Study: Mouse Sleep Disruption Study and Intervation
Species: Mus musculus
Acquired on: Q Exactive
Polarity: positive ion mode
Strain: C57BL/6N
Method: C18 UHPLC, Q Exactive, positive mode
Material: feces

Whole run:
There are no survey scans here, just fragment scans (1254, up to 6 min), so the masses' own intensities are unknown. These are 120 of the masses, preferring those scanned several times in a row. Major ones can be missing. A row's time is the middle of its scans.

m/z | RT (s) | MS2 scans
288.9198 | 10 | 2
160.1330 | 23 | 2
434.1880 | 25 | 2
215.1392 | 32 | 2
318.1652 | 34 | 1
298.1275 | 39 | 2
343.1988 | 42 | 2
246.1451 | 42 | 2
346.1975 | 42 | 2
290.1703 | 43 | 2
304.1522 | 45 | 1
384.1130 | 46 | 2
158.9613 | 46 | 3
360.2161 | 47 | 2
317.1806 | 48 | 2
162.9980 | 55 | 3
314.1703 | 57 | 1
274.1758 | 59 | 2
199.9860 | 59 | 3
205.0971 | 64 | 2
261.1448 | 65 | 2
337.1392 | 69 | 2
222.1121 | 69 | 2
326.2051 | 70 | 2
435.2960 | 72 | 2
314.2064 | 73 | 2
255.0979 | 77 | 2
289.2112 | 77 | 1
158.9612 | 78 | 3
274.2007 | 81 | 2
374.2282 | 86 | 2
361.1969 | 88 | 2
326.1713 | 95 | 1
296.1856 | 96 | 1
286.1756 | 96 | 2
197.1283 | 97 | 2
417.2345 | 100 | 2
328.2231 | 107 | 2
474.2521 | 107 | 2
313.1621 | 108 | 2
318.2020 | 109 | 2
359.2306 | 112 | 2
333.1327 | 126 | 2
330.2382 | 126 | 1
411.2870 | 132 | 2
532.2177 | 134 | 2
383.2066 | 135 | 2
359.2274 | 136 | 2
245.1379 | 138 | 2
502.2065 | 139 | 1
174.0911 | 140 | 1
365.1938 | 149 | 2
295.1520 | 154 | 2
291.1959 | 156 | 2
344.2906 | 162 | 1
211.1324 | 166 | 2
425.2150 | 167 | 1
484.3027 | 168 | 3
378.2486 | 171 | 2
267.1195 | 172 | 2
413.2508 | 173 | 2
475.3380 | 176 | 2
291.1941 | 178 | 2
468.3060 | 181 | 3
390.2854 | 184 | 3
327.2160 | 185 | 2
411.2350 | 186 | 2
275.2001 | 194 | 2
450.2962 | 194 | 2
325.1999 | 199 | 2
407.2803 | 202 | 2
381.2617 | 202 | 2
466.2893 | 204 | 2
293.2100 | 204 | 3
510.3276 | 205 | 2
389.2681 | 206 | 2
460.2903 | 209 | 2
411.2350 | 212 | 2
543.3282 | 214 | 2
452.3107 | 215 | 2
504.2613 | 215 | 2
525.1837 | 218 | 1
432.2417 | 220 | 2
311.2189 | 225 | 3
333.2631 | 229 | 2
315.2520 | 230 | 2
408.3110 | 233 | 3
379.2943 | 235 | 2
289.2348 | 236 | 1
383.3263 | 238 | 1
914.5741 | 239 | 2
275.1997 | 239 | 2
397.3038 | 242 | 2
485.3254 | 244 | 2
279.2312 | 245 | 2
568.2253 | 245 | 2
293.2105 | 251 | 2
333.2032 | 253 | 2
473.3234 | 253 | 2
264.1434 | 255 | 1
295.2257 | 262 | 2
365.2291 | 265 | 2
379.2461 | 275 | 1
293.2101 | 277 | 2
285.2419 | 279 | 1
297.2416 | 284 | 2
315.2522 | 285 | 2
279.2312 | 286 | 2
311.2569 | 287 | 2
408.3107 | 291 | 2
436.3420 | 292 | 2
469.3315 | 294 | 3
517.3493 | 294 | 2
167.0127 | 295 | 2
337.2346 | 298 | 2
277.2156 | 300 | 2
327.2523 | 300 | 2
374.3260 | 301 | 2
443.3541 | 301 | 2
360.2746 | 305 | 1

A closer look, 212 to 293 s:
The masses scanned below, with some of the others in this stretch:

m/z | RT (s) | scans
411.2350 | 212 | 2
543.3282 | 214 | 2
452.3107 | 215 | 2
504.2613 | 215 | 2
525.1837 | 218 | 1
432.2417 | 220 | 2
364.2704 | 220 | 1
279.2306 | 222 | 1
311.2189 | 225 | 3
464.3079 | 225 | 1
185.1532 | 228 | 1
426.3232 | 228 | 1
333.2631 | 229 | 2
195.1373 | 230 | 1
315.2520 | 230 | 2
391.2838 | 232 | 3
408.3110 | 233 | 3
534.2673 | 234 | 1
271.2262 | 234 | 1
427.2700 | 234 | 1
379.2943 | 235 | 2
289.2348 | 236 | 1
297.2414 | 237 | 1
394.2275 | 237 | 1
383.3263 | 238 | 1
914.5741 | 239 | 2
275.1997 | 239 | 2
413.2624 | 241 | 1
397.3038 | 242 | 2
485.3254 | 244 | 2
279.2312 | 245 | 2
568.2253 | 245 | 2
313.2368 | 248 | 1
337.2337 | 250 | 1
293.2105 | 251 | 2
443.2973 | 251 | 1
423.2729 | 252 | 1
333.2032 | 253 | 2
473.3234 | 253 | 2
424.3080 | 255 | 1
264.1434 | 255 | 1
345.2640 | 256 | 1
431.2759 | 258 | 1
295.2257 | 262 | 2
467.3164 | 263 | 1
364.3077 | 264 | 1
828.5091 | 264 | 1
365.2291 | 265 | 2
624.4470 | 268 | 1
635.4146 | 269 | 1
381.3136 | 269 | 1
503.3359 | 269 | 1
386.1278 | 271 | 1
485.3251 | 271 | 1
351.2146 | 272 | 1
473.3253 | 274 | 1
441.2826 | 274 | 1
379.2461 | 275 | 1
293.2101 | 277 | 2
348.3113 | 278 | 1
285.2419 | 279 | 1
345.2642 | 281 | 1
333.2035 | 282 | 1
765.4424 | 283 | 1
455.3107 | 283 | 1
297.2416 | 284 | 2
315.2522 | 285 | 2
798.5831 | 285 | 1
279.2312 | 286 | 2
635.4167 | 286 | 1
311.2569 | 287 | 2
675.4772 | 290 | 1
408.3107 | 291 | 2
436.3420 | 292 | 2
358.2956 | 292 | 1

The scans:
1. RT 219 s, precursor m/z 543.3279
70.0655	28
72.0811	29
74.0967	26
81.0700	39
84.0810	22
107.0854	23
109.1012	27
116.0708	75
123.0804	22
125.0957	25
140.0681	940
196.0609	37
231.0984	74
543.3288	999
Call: Ion formula C30H48NaO7+; adduct and structure open. Another ion of the same compound would help confirm this.

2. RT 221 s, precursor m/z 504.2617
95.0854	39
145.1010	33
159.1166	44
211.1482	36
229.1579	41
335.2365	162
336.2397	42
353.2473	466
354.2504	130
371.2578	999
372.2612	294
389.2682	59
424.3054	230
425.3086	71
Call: Fragments: 424.3054 C24H42NO5+, 229.1579 C16H21O+, 159.1166 C12H15+. Best ion formula, uncertain: C24H42NO8S+.

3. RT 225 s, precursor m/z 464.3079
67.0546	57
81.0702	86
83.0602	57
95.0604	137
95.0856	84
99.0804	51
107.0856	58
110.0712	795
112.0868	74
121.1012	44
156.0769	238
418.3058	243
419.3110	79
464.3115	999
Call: Ion formula C25H42N3O5+; adduct and structure open. (p = 0.98) Likely class: Carboxylic acids and derivatives.

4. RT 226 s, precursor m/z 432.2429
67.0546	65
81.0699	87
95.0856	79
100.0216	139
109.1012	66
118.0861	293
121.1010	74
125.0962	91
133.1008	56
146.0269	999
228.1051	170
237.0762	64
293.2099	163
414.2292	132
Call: Ion C21H38NO6S+, likely [M+H]+ of C21H37NO6S; structure open. A better scan would help confirm this. (p = 0.71)

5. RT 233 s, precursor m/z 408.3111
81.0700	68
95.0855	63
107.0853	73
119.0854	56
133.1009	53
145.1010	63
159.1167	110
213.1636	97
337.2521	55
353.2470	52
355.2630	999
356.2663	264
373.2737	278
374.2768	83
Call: Assigned product ions: 373.2737 C24H37O3+, 355.2630 C24H35O2+, 213.1636 C16H21+, 159.1167 C12H15+. [M+NH4]+ of C24H38O4; a weak lead is 7alpha-hydroxy-3-oxo-5beta-cholan-24-oate, CC(CCC(=O)O)C1CCC2C3C(O)CC4CC(=O)CCC4(C)C3CCC12C or something close to it. (p = 0.68)

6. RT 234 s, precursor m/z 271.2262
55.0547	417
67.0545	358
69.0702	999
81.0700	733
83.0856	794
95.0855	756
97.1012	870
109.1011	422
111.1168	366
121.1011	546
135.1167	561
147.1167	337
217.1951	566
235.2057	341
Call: Ion formula C16H31O3+; adduct and structure open. (p = 1.00) Likely class: Fatty Acyls.

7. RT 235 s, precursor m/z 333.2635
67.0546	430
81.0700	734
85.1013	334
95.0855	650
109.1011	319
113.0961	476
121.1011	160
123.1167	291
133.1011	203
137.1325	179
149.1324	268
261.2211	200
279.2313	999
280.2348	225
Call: Ion C18H37O5+, likely [M+H]+ of C18H36O5; structure open. A better scan would help confirm this. (p = 0.74)

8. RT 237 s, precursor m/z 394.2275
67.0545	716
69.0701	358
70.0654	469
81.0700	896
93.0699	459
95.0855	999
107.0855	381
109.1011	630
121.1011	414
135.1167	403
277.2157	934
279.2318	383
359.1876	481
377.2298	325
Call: Ion formula C18H36NO6S+; adduct and structure open. (p = 0.97)

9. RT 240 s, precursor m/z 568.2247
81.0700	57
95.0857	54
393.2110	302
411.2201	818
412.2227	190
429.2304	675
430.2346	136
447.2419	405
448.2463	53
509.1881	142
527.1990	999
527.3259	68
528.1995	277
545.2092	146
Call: Fragments with one fitting formula: 95.0857 C7H11+, 81.0700 C6H9+.

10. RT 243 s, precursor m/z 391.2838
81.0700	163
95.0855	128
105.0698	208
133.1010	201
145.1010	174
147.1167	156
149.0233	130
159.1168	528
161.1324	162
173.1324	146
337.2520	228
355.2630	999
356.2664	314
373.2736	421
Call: Likely cholic acid, CC(CCC(=O)O)C1CCC2C3C(O)CC4CC(O)CCC4(C)C3CC(O)C12C or a close isomer (C24H40O5, [M+H-H2O]+). (p = 0.74). Likely class: Steroids and steroid derivatives.
Candidates, with the chance of each:
cholic acid, CC(CCC(=O)O)C1CCC2C3C(O)CC4CC(O)CCC4(C)C3CC(O)C12C as [M+H-H2O]+, p=35%
CC(CCC(=O)O)C1CCC2C3CCC4CC(O)CCC4(C)C34OC4CC12C as [M+H]+, p=4%
3beta-Hydroxy-11-oxo-5beta-cholan-24-oic Acid, CC(CCC(=O)O)C1CCC2C3CCC4CC(O)CCC4(C)C3C(=O)CC12C as [M+H]+, p=4%
CC(CCC(=O)O)C1CCC2C3C(O)CC4CC(O)CCC4(C)C3C(O)CC12C as [M+H-H2O]+, p=4%
3alpha,12alpha,15alpha-Trihydroxy-5beta-cholan-24-oic Acid, CC(CCC(=O)O)C1CC(O)C2C3CCC4CC(O)CCC4(C)C3CC(O)C12C as [M+H-H2O]+, p=4%
none of these, p=49%

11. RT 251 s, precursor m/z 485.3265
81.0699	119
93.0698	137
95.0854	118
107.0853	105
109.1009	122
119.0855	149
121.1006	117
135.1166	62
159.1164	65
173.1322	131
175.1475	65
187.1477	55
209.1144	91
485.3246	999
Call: Assigned product ions: 173.1322 C13H17+, 119.0855 C9H11+, 93.0698 C7H9+. Best ion formula, uncertain: C30H45O5+. (p = 0.79)

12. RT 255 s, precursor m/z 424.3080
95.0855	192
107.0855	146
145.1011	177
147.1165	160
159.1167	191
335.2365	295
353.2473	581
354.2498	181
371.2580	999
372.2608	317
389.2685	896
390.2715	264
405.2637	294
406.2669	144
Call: Peaks explained: 389.2685 C24H37O4+, 371.2580 C24H35O3+. Likely 3-alpha-7-beta-12-keto, CC(CCC(=O)O)C1CCC2C3C(O)CC4CC(O)CCC4(C)C3CC(=O)C12C or a close isomer (C24H38O5, [M+NH4]+). (p = 0.81).
Candidates for C24H38O5 [M+NH4]+, with the chance of each:
3-alpha-7-beta-12-keto, CC(CCC(=O)O)C1CCC2C3C(O)CC4CC(O)CCC4(C)C3CC(=O)C12C, p=44%
CC(CCC(=O)O)C1CCC2C3C(=O)C(O)C4CC(O)CCC4(C)C3CCC12C, p=5%
3alpha,12beta-Dihydroxy-11-oxo-5beta-cholan-24-oic Acid, CC(CCC(=O)O)C1CCC2C3CCC4CC(O)CCC4(C)C3C(=O)C(O)C12C, p=4%
CC(CCC(=O)O)C1CCC2C3OC(=O)CC4CC(O)CCC4(C)C3CCC12C, p=3%
CC(CCC(=O)O)C1CC(=O)C2C3CCC4CC(O)CCC4(C)C3CC(O)C12C, p=3%
none of these, p=41%

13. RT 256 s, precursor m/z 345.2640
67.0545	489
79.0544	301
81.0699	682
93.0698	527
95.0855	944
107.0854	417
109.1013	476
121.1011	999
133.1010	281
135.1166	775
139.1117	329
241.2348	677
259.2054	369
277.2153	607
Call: Assigned ions: 135.1166 C10H15+, 95.0855 C7H11+, 81.0699 C6H9+. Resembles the [M+H]+ spectrum of FA 18:1;O2 (m/z 315.2530); the precursor differs by +CH2O. Likely C19H36O5, observed as [M+H]+. Treat the relationship as a lead only.

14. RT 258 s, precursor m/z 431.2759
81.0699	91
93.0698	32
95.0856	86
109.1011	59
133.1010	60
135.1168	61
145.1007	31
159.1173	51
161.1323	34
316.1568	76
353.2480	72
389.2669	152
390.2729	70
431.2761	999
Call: Fragments: 353.2480 C24H33O2+, 135.1168 C10H15+, 95.0856 C7H11+, 81.0699 C6H9+. [M+Na]+ of C24H40O5; a weak lead is Muricholic acid, CC(CCC(=O)O)C1CCC2C3C(O)C(O)C4CC(O)CCC4(C)C3CCC12C or something close to it. (p = 0.57).
Candidates for C24H40O5 [M+Na]+, with the chance of each:
Muricholic acid, CC(CCC(=O)O)C1CCC2C3C(O)C(O)C4CC(O)CCC4(C)C3CCC12C, p=34%
none of these, p=66%

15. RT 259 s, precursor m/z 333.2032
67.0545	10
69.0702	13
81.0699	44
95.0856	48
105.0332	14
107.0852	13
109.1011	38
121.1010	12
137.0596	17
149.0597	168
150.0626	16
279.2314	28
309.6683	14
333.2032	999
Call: Ion C18H30NaO4+, likely [M+Na]+ of C18H30O4; structure open. (p = 0.75)

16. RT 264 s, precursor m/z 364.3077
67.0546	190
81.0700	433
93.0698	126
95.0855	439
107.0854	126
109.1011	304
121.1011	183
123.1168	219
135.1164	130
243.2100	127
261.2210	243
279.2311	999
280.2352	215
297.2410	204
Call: Peaks explained: 279.2311 C18H31O2+, 95.0855 C7H11+. Ion C19H42NO5+, likely [M+NH4]+ of C19H38O5; structure open. (p = 0.99) Likely class: Fatty Acyls.

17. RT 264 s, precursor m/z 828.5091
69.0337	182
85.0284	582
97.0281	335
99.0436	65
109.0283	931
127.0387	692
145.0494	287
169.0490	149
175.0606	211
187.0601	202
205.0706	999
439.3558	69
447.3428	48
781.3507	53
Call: Ion C43H74NO14+, likely [M+NH4]+ of C43H70O14; structure open. (p = 0.96) Likely class: Prenol lipids.

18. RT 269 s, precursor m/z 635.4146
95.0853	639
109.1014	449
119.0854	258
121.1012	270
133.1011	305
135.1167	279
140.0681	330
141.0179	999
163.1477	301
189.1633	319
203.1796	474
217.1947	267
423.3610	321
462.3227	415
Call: Ion C36H59O9+, likely [M+H]+ of C36H58O9; structure open. (p = 0.88).
Candidates for C36H58O9 [M+H]+, with the chance of each:
soyasapogenol B 3-O-beta-glucuronide, CC1(C)CC(O)C2(C)CCC3(C)C(=CCC4C5(C)CCC(OC6OC(C(=O)O)C(O)C(O)C6O)C(C)(CO)C5CCC43C)C2C1, p=17%
none of these, p=83%

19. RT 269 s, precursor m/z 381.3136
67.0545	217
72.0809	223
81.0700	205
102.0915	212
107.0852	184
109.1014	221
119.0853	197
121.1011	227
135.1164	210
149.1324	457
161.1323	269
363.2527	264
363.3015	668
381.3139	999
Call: Assigned product ions: 363.3015 C27H39+, 161.1323 C12H17+, 149.1324 C11H17+. Best ion formula, uncertain: C27H41O+. (p = 0.77)

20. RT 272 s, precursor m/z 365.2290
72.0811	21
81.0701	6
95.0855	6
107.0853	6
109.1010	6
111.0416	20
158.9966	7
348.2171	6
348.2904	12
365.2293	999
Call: Best ion formula, uncertain: C21H33O5+. A better scan would help confirm this.

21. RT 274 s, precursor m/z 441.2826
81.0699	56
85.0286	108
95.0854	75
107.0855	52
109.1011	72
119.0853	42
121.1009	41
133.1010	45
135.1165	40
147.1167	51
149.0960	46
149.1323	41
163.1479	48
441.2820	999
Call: Fragments with one fitting formula: 109.1011 C8H13+, 107.0855 C8H11+, 95.0854 C7H11+, 85.0286 C4H5O2+, 81.0699 C6H9+.

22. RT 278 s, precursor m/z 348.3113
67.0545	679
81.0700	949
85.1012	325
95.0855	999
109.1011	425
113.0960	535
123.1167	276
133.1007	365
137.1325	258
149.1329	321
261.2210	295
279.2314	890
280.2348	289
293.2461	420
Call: Fragment formulas: 95.0855 C7H11+, 81.0700 C6H9+, 67.0545 C5H7+. Best ion formula, uncertain: C19H42NO4+. (p = 0.59)

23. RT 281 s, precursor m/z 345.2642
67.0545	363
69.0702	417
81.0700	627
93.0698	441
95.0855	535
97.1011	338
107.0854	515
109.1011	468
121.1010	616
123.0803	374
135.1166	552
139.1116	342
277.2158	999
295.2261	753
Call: Peaks explained: 295.2261 C18H31O3+, 277.2158 C18H29O2+, 81.0700 C6H9+. Ion C19H37O5+, likely [M+H]+ of C19H36O5; structure open. (p = 0.97) Likely class: Fatty Acyls.

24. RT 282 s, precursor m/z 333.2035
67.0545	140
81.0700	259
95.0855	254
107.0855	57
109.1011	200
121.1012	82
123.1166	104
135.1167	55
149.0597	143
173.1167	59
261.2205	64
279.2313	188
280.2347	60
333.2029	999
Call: Fragment formulas: 109.1011 C8H13+, 95.0855 C7H11+, 81.0700 C6H9+. Ion C20H29O4+, likely [M+H]+ of C20H28O4; structure open. (p = 0.83)

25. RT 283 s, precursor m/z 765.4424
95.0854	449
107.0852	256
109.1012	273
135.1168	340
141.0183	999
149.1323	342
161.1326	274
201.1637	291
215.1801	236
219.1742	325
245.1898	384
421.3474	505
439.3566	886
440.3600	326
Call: [M+H]+ of C41H64O13; a weak lead is CC1(C)CC(=O)C2(C)CCC3(C)C(=CCC4C5(C)CCC(OC6OC(C(=O)O)C(O)C(O)C6OC6OCC(O)C(O)C6O)C(C)(CO)C5CCC43C)C2C1 or something close to it. (p = 0.51)

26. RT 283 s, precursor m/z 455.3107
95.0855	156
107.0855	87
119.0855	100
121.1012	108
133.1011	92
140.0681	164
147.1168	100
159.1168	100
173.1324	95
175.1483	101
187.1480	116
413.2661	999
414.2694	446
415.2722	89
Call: Best ion formula, uncertain: C29H43O4+. A better scan would help confirm this. (p = 0.89)

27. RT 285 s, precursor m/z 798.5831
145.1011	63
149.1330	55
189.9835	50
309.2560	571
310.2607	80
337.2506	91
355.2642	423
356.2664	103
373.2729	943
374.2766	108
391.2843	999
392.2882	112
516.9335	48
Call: [2M+NH4]+ of C24H38O4; a weak lead is 12-Ketolithocholic acid, CC(CCC(=O)O)C1CCC2C3CCC4CC(O)CCC4(C)C3CC(=O)C12C or something close to it. (p = 0.69) Likely class: Steroids and steroid derivatives. Another ion of the same compound would help confirm this.

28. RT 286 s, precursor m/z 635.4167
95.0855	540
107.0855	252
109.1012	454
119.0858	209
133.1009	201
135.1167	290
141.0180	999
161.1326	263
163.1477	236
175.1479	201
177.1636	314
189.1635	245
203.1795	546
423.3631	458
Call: Assigned product ions: 423.3631 C30H47O+, 203.1795 C15H23+, 177.1636 C13H21+, 141.0180 C6H5O4+, 109.1012 C8H13+, 95.0855 C7H11+. Ion C36H59O9+, likely [M+H]+ of C36H58O9; structure open. (p = 0.89).
Candidates for C36H58O9 [M+H]+, with the chance of each:
soyasapogenol B 3-O-beta-glucuronide, CC1(C)CC(O)C2(C)CCC3(C)C(=CCC4C5(C)CCC(OC6OC(C(=O)O)C(O)C(O)C6O)C(C)(CO)C5CCC43C)C2C1, p=17%
none of these, p=83%

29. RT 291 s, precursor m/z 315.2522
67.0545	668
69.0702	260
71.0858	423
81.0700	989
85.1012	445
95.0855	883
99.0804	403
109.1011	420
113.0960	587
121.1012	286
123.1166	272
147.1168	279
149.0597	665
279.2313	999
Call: Ion C18H35O4+, likely [M+H]+ of C18H34O4; structure open. (p = 0.93)

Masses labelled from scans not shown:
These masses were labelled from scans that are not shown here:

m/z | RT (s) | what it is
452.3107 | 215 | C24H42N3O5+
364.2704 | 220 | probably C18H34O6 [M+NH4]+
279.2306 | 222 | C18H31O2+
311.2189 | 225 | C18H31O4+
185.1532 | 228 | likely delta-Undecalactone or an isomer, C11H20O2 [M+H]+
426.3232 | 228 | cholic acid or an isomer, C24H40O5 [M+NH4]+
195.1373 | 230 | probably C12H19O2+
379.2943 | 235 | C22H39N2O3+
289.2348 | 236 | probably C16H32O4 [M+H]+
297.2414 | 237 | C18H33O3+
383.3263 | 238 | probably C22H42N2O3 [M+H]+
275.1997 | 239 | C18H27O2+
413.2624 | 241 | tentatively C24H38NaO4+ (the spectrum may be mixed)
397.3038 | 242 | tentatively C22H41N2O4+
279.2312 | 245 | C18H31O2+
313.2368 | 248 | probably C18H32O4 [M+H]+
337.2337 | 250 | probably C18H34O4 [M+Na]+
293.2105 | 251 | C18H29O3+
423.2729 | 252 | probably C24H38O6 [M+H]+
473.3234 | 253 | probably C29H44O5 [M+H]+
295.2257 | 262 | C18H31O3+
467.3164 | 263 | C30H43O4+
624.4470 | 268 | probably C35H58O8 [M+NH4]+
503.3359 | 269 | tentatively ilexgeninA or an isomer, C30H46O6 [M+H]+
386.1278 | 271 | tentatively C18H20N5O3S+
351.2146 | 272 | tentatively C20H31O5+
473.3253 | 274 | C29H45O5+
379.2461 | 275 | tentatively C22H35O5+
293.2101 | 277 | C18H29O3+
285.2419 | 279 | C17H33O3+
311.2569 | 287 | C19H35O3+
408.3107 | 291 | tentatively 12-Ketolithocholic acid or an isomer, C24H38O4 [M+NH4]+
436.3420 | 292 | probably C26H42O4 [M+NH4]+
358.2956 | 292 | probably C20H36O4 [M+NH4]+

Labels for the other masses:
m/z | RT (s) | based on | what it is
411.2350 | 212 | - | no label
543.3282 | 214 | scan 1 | probably C30H48NaO7+
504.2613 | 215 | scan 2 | tentatively C24H42NO8S+
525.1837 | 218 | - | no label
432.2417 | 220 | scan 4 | probably C21H37NO6S [M+H]+
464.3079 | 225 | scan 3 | C25H42N3O5+
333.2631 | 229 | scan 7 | probably C18H36O5 [M+H]+
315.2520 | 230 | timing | probably [M+H-H2O]+ of the molecule that gives 333.2631 (C18H36O5)
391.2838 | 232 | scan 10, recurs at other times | likely cholic acid or an isomer, C24H40O5 [M+H-H2O]+ (perhaps background, or a peak's tail)
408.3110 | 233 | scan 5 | tentatively 7alpha-hydroxy-3-oxo-5beta-cholan-24-oate or an isomer, C24H38O4 [M+NH4]+
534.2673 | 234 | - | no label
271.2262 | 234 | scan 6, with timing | probably [M+H-H2O]+ of the molecule that gives 289.2348 (C16H32O4)
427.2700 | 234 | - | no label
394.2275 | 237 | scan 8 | C18H36NO6S+
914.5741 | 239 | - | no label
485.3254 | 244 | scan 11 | tentatively C30H45O5+
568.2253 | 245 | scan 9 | no label
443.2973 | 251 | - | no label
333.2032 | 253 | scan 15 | probably C18H30O4 [M+Na]+
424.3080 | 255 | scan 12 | likely 3-alpha-7-beta-12-keto or an isomer, C24H38O5 [M+NH4]+
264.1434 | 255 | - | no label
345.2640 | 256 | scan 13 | probably C19H36O5 [M+H]+
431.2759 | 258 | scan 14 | tentatively Muricholic acid or an isomer, C24H40O5 [M+Na]+
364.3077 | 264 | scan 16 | probably C19H38O5 [M+NH4]+
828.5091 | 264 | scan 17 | probably C43H70O14 [M+NH4]+
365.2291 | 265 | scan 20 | tentatively C21H33O5+
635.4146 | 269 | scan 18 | probably C36H58O9 [M+H]+
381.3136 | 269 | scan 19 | tentatively C27H41O+
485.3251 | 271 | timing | probably [M+H-H2O]+ of the molecule that gives 503.3359 (tentatively ilexgeninA or an isomer)
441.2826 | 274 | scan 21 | no label
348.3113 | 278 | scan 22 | tentatively C19H42NO4+
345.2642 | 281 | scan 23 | probably C19H36O5 [M+H]+
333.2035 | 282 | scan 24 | probably C20H28O4 [M+H]+
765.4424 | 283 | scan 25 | tentatively CC1(C)CC(=O)C2(C)CCC3(C)C(=CCC4C5(C)CCC(OC6OC(C(=O)O)C(O)C(O)C6OC6OCC(O)C(O)C6O)C(C)(CO)C5CCC43C)C2C1 or an isomer, C41H64O13 [M+H]+
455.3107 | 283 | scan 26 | tentatively C29H43O4+
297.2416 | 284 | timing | probably [M+H-H2O]+ of the molecule that gives 315.2522 (C18H34O4)
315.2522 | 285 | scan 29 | probably C18H34O4 [M+H]+
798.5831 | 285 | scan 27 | tentatively 12-Ketolithocholic acid or an isomer, C24H38O4 [2M+NH4]+
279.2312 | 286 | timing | probably [M+H-2H2O]+ of the molecule that gives 315.2522 (C18H34O4)
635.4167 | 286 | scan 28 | probably C36H58O9 [M+H]+
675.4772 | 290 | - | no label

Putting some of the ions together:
- At 229 s, 2 masses probably come from one molecule, C18H36O5: 333.2631 [M+H]+ and 315.2520 [M+H-H2O]+.
- At 236 s, 2 masses probably come from one molecule, C16H32O4: 289.2348 [M+H]+ and 271.2262 [M+H-H2O]+.
- At 269 s, 2 masses probably come from one molecule, tentatively ilexgeninA or an isomer (C30H46O6): 503.3359 [M+H]+ and 485.3251 [M+H-H2O]+.
- At 285 s, 3 masses probably come from one molecule, C18H34O4: 315.2522 [M+H]+, 297.2416 [M+H-H2O]+ and 279.2312 [M+H-2H2O]+.